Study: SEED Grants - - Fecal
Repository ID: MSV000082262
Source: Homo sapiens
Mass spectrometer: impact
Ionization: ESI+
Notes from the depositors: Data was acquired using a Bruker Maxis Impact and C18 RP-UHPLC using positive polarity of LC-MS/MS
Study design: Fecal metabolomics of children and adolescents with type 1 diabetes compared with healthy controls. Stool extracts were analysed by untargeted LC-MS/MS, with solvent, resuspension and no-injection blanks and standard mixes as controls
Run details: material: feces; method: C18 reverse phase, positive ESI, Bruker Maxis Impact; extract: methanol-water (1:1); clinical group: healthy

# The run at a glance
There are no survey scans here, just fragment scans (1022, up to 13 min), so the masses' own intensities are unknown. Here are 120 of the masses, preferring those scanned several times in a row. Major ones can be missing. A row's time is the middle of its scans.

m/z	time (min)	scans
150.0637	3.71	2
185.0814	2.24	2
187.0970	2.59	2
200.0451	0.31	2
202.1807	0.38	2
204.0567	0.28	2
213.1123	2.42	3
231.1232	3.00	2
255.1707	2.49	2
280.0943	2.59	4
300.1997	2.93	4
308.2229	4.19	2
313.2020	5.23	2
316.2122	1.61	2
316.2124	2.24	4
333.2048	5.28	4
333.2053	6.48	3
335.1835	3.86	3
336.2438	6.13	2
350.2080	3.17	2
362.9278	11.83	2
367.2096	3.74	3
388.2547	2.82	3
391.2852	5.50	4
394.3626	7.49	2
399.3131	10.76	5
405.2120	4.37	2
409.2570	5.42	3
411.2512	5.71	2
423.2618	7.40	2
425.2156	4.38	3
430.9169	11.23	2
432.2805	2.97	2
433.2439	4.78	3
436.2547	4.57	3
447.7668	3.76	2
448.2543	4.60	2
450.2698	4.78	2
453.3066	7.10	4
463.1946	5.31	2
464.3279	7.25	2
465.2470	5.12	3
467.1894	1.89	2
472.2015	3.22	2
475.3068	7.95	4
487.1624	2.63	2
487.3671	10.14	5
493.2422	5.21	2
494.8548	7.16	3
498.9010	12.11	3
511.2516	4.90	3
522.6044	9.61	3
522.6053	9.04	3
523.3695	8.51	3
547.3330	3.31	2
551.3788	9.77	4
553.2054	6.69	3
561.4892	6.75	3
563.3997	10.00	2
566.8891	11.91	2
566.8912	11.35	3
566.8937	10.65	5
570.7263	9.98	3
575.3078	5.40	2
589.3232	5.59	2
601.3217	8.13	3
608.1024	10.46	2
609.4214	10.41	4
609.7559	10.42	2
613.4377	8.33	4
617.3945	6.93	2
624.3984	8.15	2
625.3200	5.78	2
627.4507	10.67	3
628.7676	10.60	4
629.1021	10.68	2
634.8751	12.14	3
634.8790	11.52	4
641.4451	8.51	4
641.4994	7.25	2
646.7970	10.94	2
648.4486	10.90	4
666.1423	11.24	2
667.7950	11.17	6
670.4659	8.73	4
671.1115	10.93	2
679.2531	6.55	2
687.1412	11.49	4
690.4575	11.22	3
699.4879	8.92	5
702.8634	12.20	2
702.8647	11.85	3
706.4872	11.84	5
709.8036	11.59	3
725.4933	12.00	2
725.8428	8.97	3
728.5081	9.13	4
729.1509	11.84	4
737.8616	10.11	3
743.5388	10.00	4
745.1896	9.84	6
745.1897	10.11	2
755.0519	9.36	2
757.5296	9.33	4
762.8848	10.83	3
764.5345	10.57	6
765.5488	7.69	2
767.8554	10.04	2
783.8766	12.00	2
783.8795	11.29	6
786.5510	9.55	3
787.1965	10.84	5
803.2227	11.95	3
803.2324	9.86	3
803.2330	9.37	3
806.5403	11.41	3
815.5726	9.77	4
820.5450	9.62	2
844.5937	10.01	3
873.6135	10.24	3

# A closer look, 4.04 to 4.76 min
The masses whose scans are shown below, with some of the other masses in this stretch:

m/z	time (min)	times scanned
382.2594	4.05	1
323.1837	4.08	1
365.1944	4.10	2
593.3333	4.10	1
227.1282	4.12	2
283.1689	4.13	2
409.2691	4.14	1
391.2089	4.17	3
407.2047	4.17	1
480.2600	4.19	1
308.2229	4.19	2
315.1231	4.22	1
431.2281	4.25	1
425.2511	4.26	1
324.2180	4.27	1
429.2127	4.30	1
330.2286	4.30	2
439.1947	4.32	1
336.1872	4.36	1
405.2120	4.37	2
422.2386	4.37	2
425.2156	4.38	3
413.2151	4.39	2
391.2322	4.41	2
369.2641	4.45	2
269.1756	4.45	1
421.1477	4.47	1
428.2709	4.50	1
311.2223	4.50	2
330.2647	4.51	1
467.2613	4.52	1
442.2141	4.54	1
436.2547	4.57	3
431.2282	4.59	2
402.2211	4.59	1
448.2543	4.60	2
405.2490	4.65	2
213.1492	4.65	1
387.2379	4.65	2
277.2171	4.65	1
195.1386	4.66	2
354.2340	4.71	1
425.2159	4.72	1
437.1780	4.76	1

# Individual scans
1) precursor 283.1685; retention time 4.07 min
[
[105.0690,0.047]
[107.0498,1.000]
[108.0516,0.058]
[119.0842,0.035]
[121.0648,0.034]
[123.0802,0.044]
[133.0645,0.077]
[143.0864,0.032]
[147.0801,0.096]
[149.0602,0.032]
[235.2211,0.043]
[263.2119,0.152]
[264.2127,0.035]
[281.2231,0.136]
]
Ion formula C19H23O2+; adduct and structure open.
Possible structures for C19H24O3 [M+H-H2O]+ (probability): Centrolobol, Oc1ccc(CCCCC(O)CCc2ccc(O)cc2)cc1: 0.12; not listed: 0.88
Peaks: m/z 147.0801 C10H11O+; m/z 133.0645 C9H9O+; m/z 123.0802 C8H11O+; m/z 107.0498 C7H7O+

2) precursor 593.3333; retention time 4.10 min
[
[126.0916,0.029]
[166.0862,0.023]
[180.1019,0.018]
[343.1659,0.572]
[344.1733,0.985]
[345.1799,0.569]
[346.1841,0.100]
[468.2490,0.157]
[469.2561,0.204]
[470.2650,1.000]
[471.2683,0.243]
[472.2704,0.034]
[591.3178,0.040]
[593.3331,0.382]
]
Likely formula C33H44N4O6 ([M+H]+, ion C33H45N4O6+). Likely class: Tetrapyrroles and derivatives.
Possible structures for C33H44N4O6 [M+H]+ (probability): Urobilinogen, CCC1=C(C)C(Cc2[nH]c(Cc3[nH]c(CC4NC(=O)C(C)=C4CC)c(C)c3CCC(=O)O)c(CCC(=O)O)c2C)NC1=O: 0.49; CCC1=C(C)C(Cc2[nH]c(Cc3[nH]c(CC4NC(=O)C(CC)=C4C)c(C)c3CCC(=O)O)c(CCC(=O)O)c2C)NC1=O: 0.03; CCC=C(C)C(Cc1[nH]c(C=C2N=C(CC3NC(=O)C(C)=C3CC)C(C)=C2CCC(=O)O)c(CCC(=O)O)c1C)NC=O: 0.03; not listed: 0.45
Peaks: m/z 593.3331 C33H45N4O6+ precursor; m/z 470.2650 C26H36N3O5+; m/z 468.2490 C26H34N3O5+; m/z 345.1799 C14H25N4O6+; m/z 344.1733 C19H24N2O4+•; m/z 343.1659 C19H23N2O4+

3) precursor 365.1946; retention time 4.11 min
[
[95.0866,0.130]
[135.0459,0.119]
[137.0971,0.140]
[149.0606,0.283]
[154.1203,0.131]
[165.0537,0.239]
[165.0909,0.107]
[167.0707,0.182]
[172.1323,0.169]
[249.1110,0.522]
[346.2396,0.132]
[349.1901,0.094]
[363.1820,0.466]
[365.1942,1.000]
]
Ion formula probably C18H30NaO6+.
Peaks: m/z 365.1942 C18H30NaO6+ precursor; m/z 249.1110 C12H18NaO4+; m/z 167.0707 C9H11O3+; m/z 165.0909 C10H13O2+; m/z 165.0537 C7H10NaO3+; m/z 149.0606 C9H9O2+; m/z 137.0971 C9H13O+; m/z 95.0866 C7H11+

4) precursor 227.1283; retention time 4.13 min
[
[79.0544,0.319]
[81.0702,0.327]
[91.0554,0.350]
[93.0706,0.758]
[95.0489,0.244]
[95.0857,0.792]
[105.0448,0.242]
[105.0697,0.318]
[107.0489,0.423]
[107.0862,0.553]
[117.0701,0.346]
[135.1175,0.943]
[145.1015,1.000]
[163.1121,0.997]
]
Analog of Dihydroactinidiolide (CC1(C)CCCC2(C)OC(=O)C=C12); mass difference +46.0055, +CH2O2. Ion C12H19O4+, neutral C12H18O4. The link is tentative.
Peaks: m/z 163.1121 C11H15O+; m/z 145.1015 C11H13+; m/z 135.1175 C10H15+; m/z 117.0701 C9H9+; m/z 107.0862 C8H11+; m/z 107.0489 C7H7O+; m/z 105.0697 C8H9+; m/z 95.0857 C7H11+; m/z 95.0489 C6H7O+; m/z 93.0706 C7H9+; m/z 91.0554 C7H7+; m/z 81.0702 C6H9+; m/z 79.0544 C6H7+

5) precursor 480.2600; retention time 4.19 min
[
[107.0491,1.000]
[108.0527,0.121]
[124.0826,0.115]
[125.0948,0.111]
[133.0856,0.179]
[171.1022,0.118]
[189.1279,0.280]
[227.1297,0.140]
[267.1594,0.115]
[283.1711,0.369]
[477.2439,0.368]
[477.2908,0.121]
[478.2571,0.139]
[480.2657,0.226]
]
Likely formula C25H34O8 ([M+NH4]+, ion C25H38NO8+).
Possible structures for C25H34O8 [M+NH4]+ (probability): OCC1OC(OC(CCCCc2ccc(O)cc2)CCc2ccc(O)cc2)C(O)C(O)C1O: 0.22; OCC1OC(Oc2ccc(CCCCC(O)CCc3ccc(O)cc3)cc2)C(O)C(O)C1O: 0.08; not listed: 0.70
Peaks: m/z 480.2657 C25H38NO8+ precursor; m/z 283.1711 C19H23O2+; m/z 267.1594 C15H23O4+; m/z 227.1297 C12H19O4+; m/z 189.1279 C13H17O+; m/z 171.1022 C9H15O3+; m/z 133.0856 C6H13O3+; m/z 107.0491 C7H7O+

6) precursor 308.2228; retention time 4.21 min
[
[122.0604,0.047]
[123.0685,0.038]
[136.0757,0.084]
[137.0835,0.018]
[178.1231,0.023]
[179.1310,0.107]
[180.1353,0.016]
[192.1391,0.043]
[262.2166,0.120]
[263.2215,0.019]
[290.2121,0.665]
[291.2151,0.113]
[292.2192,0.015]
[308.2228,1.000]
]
Likely formula C18H29NO3 ([M+H]+, ion C18H30NO3+). Likely class: Pyridines and derivatives.
Peaks: m/z 308.2228 C18H30NO3+ precursor; m/z 290.2121 C18H28NO2+; m/z 262.2166 C17H28NO+; m/z 192.1391 C12H18NO+; m/z 179.1310 C11H17NO+•; m/z 136.0757 C8H10NO+; m/z 122.0604 C7H8NO+

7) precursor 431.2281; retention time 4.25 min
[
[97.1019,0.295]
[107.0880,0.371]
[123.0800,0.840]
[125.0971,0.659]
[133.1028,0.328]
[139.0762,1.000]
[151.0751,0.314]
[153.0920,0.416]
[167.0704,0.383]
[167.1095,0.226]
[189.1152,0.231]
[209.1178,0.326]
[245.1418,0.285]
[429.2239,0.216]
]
Ion formula probably C21H35O9+.
Peaks: m/z 209.1178 C12H17O3+; m/z 167.0704 C9H11O3+; m/z 153.0920 C9H13O2+; m/z 151.0751 C9H11O2+; m/z 139.0762 C8H11O2+; m/z 125.0971 C8H13O+; m/z 123.0800 C8H11O+; m/z 97.1019 C7H13+

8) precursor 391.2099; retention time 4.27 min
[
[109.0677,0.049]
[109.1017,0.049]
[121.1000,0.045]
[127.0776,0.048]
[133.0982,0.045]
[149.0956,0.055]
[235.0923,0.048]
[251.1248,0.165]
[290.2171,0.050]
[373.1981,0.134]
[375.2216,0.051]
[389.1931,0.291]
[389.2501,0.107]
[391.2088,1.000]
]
Ion formula C20H32NaO6+; adduct and structure open.

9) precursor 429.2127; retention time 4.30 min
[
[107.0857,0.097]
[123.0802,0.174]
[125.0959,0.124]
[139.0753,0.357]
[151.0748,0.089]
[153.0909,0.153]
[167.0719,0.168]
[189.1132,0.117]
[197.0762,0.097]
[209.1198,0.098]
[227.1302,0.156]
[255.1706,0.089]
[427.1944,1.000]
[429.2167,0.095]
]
Fragments with one fitting formula: 167.0719 C9H11O3+, 107.0857 C8H11+.

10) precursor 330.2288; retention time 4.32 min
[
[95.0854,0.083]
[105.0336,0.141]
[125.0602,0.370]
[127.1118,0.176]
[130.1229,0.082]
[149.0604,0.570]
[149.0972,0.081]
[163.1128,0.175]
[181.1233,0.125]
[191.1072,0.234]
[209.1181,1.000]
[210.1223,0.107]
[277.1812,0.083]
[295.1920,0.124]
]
Likely formula C17H28O5 ([M+NH4]+, ion C17H32NO5+). This scan alone may not settle the call.
Peaks: m/z 295.1920 C17H27O4+; m/z 277.1812 C17H25O3+; m/z 181.1233 C11H17O2+; m/z 163.1128 C11H15O+; m/z 149.0972 C10H13O+; m/z 149.0604 C9H9O2+; m/z 127.1118 C8H15O+; m/z 125.0602 C7H9O2+; m/z 105.0336 C7H5O+; m/z 95.0854 C7H11+

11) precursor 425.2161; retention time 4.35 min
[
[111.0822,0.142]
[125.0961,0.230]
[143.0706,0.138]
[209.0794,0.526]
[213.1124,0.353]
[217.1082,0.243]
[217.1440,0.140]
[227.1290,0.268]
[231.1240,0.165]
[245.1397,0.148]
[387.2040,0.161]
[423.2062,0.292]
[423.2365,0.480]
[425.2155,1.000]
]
The ion at 213.1124 would be the monomer if this is a proton-bound dimer.

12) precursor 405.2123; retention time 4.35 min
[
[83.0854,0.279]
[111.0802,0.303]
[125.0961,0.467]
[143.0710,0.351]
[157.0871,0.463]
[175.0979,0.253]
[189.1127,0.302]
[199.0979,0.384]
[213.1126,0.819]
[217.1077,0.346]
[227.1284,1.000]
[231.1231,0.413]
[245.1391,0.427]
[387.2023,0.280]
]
Ion formula probably C19H33O9+.
Peaks: m/z 387.2023 C19H31O8+; m/z 245.1391 C12H21O5+; m/z 231.1231 C11H19O5+; m/z 227.1284 C12H19O4+; m/z 217.1077 C10H17O5+; m/z 213.1126 C11H17O4+; m/z 199.0979 C10H15O4+; m/z 189.1127 C9H17O4+; m/z 175.0979 C8H15O4+; m/z 157.0871 C8H13O3+; m/z 143.0710 C7H11O3+; m/z 125.0961 C8H13O+; m/z 111.0802 C7H11O+; m/z 83.0854 C6H11+

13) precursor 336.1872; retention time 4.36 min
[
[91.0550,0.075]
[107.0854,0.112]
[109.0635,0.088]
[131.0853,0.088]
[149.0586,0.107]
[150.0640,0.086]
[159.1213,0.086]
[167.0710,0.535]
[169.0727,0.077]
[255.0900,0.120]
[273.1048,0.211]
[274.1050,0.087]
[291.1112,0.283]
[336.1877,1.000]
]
Fragments with one fitting formula: 131.0853 C10H11+, 107.0854 C8H11+, 91.0550 C7H7+.

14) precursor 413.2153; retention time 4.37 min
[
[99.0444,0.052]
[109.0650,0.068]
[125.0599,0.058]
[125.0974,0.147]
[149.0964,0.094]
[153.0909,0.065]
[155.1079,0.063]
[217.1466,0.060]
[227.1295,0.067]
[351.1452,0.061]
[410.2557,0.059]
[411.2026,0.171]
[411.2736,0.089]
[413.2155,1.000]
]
Ion formula probably C19H34NaO8+. This ion alone may not settle the call.
Peaks: m/z 413.2155 C19H34NaO8+ precursor; m/z 227.1295 C12H19O4+; m/z 155.1079 C9H15O2+; m/z 153.0909 C9H13O2+; m/z 149.0964 C10H13O+; m/z 125.0974 C8H13O+; m/z 125.0599 C7H9O2+; m/z 109.0650 C7H9O+; m/z 99.0444 C5H7O2+

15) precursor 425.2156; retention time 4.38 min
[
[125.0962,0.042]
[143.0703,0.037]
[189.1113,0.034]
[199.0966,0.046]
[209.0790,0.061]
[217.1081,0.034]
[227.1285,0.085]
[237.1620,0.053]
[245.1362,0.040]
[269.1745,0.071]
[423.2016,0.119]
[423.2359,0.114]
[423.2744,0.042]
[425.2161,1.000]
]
Ion formula probably C20H34NaO8+.
Peaks: m/z 425.2161 C20H34NaO8+ precursor; m/z 245.1362 C10H22NaO5+; m/z 227.1285 C12H19O4+; m/z 217.1081 C10H17O5+; m/z 209.0790 C9H14NaO4+; m/z 199.0966 C10H15O4+; m/z 143.0703 C7H11O3+; m/z 125.0962 C8H13O+

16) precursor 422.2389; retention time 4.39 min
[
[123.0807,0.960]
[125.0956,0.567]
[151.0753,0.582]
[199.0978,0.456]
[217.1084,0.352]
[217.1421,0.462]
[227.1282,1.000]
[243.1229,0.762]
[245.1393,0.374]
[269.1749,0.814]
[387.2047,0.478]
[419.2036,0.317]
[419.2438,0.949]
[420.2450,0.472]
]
Ion formula probably C19H36NO9+.
Peaks: m/z 387.2047 C19H31O8+; m/z 269.1749 C15H25O4+; m/z 245.1393 C12H21O5+; m/z 243.1229 C12H19O5+; m/z 227.1282 C12H19O4+; m/z 217.1084 C10H17O5+; m/z 199.0978 C10H15O4+; m/z 151.0753 C9H11O2+; m/z 123.0807 C8H11O+

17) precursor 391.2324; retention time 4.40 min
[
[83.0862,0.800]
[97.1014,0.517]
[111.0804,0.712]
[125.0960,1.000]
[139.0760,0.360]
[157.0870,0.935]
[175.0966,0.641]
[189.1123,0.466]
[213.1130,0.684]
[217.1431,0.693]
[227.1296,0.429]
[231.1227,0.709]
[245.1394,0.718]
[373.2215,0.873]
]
Ion formula probably C19H35O8+.
Peaks: m/z 373.2215 C19H33O7+; m/z 245.1394 C12H21O5+; m/z 231.1227 C11H19O5+; m/z 227.1296 C12H19O4+; m/z 217.1431 C11H21O4+; m/z 213.1130 C11H17O4+; m/z 189.1123 C9H17O4+; m/z 175.0966 C8H15O4+; m/z 157.0870 C8H13O3+; m/z 139.0760 C8H11O2+; m/z 125.0960 C8H13O+; m/z 111.0804 C7H11O+; m/z 97.1014 C7H13+; m/z 83.0862 C6H11+

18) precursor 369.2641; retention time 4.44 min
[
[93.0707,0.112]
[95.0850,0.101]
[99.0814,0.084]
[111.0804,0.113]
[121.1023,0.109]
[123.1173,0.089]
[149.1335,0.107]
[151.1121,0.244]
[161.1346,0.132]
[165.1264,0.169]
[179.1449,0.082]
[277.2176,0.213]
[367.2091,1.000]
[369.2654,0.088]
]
Likely formula C21H36O5 ([M+H]+, ion C21H37O5+).

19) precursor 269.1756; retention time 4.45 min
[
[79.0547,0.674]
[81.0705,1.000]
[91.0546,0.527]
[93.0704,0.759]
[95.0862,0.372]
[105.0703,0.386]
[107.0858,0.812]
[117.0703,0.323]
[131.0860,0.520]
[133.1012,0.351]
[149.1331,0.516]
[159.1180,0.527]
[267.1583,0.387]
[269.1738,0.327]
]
Ion formula C15H25O4+; adduct and structure open.
Peaks: m/z 269.1738 C15H25O4+ precursor; m/z 159.1180 C12H15+; m/z 149.1331 C11H17+; m/z 133.1012 C10H13+; m/z 131.0860 C10H11+; m/z 117.0703 C9H9+; m/z 107.0858 C8H11+; m/z 105.0703 C8H9+; m/z 95.0862 C7H11+; m/z 93.0704 C7H9+; m/z 91.0546 C7H7+; m/z 81.0705 C6H9+; m/z 79.0547 C6H7+

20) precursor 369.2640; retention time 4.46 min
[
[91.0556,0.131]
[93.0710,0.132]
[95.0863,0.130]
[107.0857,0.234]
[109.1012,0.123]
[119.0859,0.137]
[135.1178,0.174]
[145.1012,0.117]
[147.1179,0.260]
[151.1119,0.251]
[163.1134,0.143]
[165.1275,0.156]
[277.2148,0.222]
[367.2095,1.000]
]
Likely formula C21H36O5 ([M+H]+, ion C21H37O5+).
Peaks: m/z 165.1275 C11H17O+; m/z 163.1134 C11H15O+; m/z 151.1119 C10H15O+; m/z 147.1179 C11H15+; m/z 145.1012 C11H13+; m/z 135.1178 C10H15+; m/z 119.0859 C9H11+; m/z 109.1012 C8H13+; m/z 107.0857 C8H11+; m/z 95.0863 C7H11+; m/z 93.0710 C7H9+; m/z 91.0556 C7H7+

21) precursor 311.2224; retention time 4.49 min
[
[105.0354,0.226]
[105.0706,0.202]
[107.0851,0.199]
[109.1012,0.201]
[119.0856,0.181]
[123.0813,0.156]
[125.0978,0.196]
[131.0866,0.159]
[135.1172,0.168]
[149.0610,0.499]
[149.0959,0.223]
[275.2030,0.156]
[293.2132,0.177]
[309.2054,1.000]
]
Ion formula C18H31O4+; adduct and structure open.
Peaks: m/z 293.2132 C18H29O3+; m/z 275.2030 C18H27O2+; m/z 149.0959 C10H13O+; m/z 149.0610 C9H9O2+; m/z 135.1172 C10H15+; m/z 131.0866 C10H11+; m/z 123.0813 C8H11O+; m/z 119.0856 C9H11+; m/z 109.1012 C8H13+; m/z 107.0851 C8H11+; m/z 105.0706 C8H9+

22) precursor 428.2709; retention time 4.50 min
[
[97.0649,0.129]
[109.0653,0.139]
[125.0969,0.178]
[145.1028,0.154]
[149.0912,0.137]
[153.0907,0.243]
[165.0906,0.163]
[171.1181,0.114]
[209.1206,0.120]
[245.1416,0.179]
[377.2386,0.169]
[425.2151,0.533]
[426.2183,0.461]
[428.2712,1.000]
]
Fragments with one fitting formula: 171.1181 C13H15+, 125.0969 C8H13O+, 109.0653 C7H9O+.

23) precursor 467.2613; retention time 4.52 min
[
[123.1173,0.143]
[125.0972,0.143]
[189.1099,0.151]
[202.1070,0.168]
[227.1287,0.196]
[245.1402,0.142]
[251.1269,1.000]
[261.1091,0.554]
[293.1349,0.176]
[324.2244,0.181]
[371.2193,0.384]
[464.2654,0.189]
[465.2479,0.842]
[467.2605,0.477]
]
Fragments with one fitting formula: 125.0972 C8H13O+, 123.1173 C9H15+.

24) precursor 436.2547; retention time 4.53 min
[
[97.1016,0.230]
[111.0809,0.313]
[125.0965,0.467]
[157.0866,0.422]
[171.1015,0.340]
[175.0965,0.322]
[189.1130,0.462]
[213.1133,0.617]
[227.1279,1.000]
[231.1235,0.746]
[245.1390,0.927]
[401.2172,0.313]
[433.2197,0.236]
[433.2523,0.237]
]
Ion formula probably C20H38NO9+.
Peaks: m/z 401.2172 C20H33O8+; m/z 245.1390 C12H21O5+; m/z 231.1235 C11H19O5+; m/z 227.1279 C12H19O4+; m/z 213.1133 C11H17O4+; m/z 189.1130 C9H17O4+; m/z 175.0965 C8H15O4+; m/z 171.1015 C9H15O3+; m/z 157.0866 C8H13O3+; m/z 125.0965 C8H13O+; m/z 111.0809 C7H11O+; m/z 97.1016 C7H13+

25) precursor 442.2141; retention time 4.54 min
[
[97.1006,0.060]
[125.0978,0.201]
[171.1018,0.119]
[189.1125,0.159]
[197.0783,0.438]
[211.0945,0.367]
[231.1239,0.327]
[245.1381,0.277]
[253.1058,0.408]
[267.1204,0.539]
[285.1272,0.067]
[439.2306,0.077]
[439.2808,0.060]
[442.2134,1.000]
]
No annotation.

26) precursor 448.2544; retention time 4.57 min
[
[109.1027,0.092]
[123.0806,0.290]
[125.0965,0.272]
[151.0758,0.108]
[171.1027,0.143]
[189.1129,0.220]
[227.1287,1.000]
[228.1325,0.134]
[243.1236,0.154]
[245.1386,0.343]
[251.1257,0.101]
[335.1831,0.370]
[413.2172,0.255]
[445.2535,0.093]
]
Ion formula probably C21H38NO9+.
Peaks: m/z 413.2172 C21H33O8+; m/z 245.1386 C12H21O5+; m/z 243.1236 C12H19O5+; m/z 227.1287 C12H19O4+; m/z 189.1129 C9H17O4+; m/z 171.1027 C9H15O3+; m/z 151.0758 C9H11O2+; m/z 125.0965 C8H13O+; m/z 123.0806 C8H11O+

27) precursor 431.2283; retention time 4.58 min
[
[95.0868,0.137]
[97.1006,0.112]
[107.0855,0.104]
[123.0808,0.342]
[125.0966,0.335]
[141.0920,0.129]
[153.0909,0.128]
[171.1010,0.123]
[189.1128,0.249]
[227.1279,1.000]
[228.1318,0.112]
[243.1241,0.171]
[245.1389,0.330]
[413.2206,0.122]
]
Ion formula probably C21H35O9+.
Peaks: m/z 413.2206 C21H33O8+; m/z 245.1389 C12H21O5+; m/z 243.1241 C12H19O5+; m/z 227.1279 C12H19O4+; m/z 189.1128 C9H17O4+; m/z 153.0909 C9H13O2+; m/z 141.0920 C8H13O2+; m/z 125.0966 C8H13O+; m/z 123.0808 C8H11O+; m/z 107.0855 C8H11+; m/z 97.1006 C7H13+; m/z 95.0868 C7H11+

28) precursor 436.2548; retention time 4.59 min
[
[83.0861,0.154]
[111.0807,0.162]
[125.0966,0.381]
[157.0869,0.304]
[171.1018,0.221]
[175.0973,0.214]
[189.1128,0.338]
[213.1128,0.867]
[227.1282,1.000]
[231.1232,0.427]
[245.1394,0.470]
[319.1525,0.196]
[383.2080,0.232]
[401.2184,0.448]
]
Ion formula probably C20H38NO9+.
Peaks: m/z 401.2184 C20H33O8+; m/z 383.2080 C20H31O7+; m/z 245.1394 C12H21O5+; m/z 231.1232 C11H19O5+; m/z 227.1282 C12H19O4+; m/z 213.1128 C11H17O4+; m/z 189.1128 C9H17O4+; m/z 175.0973 C8H15O4+; m/z 171.1018 C9H15O3+; m/z 157.0869 C8H13O3+; m/z 125.0966 C8H13O+; m/z 111.0807 C7H11O+; m/z 83.0861 C6H11+

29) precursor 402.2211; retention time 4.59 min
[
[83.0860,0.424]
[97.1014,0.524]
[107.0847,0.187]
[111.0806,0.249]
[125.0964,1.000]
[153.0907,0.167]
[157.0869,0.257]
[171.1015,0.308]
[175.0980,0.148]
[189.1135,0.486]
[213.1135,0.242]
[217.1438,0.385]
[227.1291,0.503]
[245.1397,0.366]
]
Fragments with one fitting formula: 157.0869 C8H13O3+, 97.1014 C7H13+, 83.0860 C6H11+.

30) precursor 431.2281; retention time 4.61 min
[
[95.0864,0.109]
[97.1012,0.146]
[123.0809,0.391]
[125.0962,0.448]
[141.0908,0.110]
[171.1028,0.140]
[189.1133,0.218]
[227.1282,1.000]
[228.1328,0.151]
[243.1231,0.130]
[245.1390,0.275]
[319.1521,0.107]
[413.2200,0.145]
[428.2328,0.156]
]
Ion formula probably C21H35O9+.
Peaks: m/z 413.2200 C21H33O8+; m/z 245.1390 C12H21O5+; m/z 243.1231 C12H19O5+; m/z 227.1282 C12H19O4+; m/z 189.1133 C9H17O4+; m/z 171.1028 C9H15O3+; m/z 141.0908 C8H13O2+; m/z 125.0962 C8H13O+; m/z 123.0809 C8H11O+; m/z 97.1012 C7H13+; m/z 95.0864 C7H11+

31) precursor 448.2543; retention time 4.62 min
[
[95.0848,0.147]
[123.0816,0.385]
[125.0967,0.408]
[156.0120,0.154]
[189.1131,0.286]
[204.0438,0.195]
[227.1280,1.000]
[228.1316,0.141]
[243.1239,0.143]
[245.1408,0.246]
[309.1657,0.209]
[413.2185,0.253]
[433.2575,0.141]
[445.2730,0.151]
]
Ion formula C21H38NO9+; adduct and structure open.
Peaks: m/z 413.2185 C21H33O8+; m/z 245.1408 C15H19NO2+•; m/z 243.1239 C12H19O5+; m/z 227.1280 C12H19O4+; m/z 189.1131 C9H17O4+; m/z 125.0967 C8H13O+; m/z 123.0816 C8H11O+

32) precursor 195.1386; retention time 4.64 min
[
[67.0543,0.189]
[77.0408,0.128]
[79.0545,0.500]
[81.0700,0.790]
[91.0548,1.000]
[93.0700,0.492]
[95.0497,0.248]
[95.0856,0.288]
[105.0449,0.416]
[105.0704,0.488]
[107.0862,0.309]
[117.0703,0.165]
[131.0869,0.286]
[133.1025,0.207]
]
Ion formula C12H19O2+; adduct and structure open.
Peaks: m/z 133.1025 C10H13+; m/z 131.0869 C10H11+; m/z 117.0703 C9H9+; m/z 107.0862 C8H11+; m/z 105.0704 C8H9+; m/z 95.0856 C7H11+; m/z 95.0497 C6H7O+; m/z 93.0700 C7H9+; m/z 91.0548 C7H7+; m/z 81.0700 C6H9+; m/z 79.0545 C6H7+; m/z 67.0543 C5H7+

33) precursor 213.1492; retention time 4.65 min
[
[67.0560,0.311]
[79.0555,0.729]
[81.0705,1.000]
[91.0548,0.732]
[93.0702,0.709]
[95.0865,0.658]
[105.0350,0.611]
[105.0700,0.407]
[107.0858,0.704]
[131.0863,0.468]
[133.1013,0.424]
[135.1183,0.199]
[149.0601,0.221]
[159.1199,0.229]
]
Ion formula C12H21O3+; adduct and structure open.
Possible structures for C12H22O4 [M+H-H2O]+ (probability): Dodecanedioic acid, O=C(O)CCCCCCCCCCC(=O)O: 0.13; not listed: 0.87
Peaks: m/z 135.1183 C10H15+; m/z 133.1013 C10H13+; m/z 131.0863 C10H11+; m/z 107.0858 C8H11+; m/z 105.0700 C8H9+; m/z 95.0865 C7H11+; m/z 93.0702 C7H9+; m/z 91.0548 C7H7+; m/z 81.0705 C6H9+; m/z 79.0555 C6H7+

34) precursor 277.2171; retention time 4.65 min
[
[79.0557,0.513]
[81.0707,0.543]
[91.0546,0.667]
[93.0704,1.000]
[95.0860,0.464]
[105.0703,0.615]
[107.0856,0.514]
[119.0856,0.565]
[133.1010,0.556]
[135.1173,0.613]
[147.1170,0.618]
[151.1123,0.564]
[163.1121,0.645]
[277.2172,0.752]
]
Ion formula C18H29O2+; adduct and structure open.
Peaks: m/z 277.2172 C18H29O2+ precursor; m/z 163.1121 C11H15O+; m/z 151.1123 C10H15O+; m/z 147.1170 C11H15+; m/z 135.1173 C10H15+; m/z 133.1010 C10H13+; m/z 119.0856 C9H11+; m/z 107.0856 C8H11+; m/z 105.0703 C8H9+; m/z 95.0860 C7H11+; m/z 93.0704 C7H9+; m/z 91.0546 C7H7+; m/z 81.0707 C6H9+

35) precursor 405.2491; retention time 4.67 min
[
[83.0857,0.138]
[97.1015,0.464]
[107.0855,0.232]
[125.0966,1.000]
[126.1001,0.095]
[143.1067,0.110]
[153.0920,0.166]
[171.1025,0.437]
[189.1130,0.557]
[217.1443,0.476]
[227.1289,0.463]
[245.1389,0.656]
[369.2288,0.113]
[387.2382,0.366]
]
Ion formula probably C20H37O8+.
Peaks: m/z 387.2382 C20H35O7+; m/z 369.2288 C20H33O6+; m/z 245.1389 C12H21O5+; m/z 227.1289 C12H19O4+; m/z 217.1443 C11H21O4+; m/z 189.1130 C9H17O4+; m/z 171.1025 C9H15O3+; m/z 153.0920 C9H13O2+; m/z 143.1067 C8H15O2+; m/z 125.0966 C8H13O+; m/z 107.0855 C8H11+; m/z 97.1015 C7H13+; m/z 83.0857 C6H11+

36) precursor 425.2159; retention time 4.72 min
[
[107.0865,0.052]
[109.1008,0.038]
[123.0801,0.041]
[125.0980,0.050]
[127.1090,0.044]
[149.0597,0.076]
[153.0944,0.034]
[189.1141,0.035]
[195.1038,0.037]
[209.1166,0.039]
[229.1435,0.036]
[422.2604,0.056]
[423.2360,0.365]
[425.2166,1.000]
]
Fragments with one fitting formula: 109.1008 C8H13+, 107.0865 C8H11+.

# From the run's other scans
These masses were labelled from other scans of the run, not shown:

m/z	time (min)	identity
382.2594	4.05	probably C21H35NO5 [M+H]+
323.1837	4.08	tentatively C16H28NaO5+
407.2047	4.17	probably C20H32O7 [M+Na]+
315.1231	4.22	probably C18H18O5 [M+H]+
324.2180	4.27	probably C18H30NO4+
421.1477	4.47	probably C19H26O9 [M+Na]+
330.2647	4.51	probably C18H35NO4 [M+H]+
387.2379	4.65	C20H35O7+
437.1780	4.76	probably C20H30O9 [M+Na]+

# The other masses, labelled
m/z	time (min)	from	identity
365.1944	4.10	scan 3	tentatively C18H30NaO6+
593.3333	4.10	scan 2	probably C33H44N4O6 [M+H]+
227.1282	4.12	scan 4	C12H19O4+
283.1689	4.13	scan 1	C19H23O2+
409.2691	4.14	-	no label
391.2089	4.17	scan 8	probably C20H32NaO6+
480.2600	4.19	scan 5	probably C25H34O8 [M+NH4]+
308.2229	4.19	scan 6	probably C18H29NO3 [M+H]+
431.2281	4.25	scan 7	tentatively C21H35O9+
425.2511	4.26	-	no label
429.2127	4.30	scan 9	no label
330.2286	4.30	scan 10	probably C17H28O5 [M+NH4]+
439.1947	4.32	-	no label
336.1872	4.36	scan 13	no label
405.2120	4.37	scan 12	tentatively C19H33O9+
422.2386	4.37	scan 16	tentatively C19H36NO9+
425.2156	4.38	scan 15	tentatively C20H34NaO8+
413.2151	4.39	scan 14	tentatively C19H34NaO8+
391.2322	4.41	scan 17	tentatively C19H35O8+
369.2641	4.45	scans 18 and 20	probably C21H36O5 [M+H]+
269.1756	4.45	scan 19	C15H25O4+
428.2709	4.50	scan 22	no label
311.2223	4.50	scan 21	C18H31O4+
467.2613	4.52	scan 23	no label
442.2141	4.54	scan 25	no label
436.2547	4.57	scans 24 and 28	tentatively C20H38NO9+
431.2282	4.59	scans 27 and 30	tentatively C21H35O9+
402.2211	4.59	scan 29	no label
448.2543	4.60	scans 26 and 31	tentatively C21H38NO9+
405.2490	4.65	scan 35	tentatively C20H37O8+
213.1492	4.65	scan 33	C12H21O3+
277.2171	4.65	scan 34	C18H29O2+
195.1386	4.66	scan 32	C12H19O2+
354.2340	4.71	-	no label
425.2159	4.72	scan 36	no label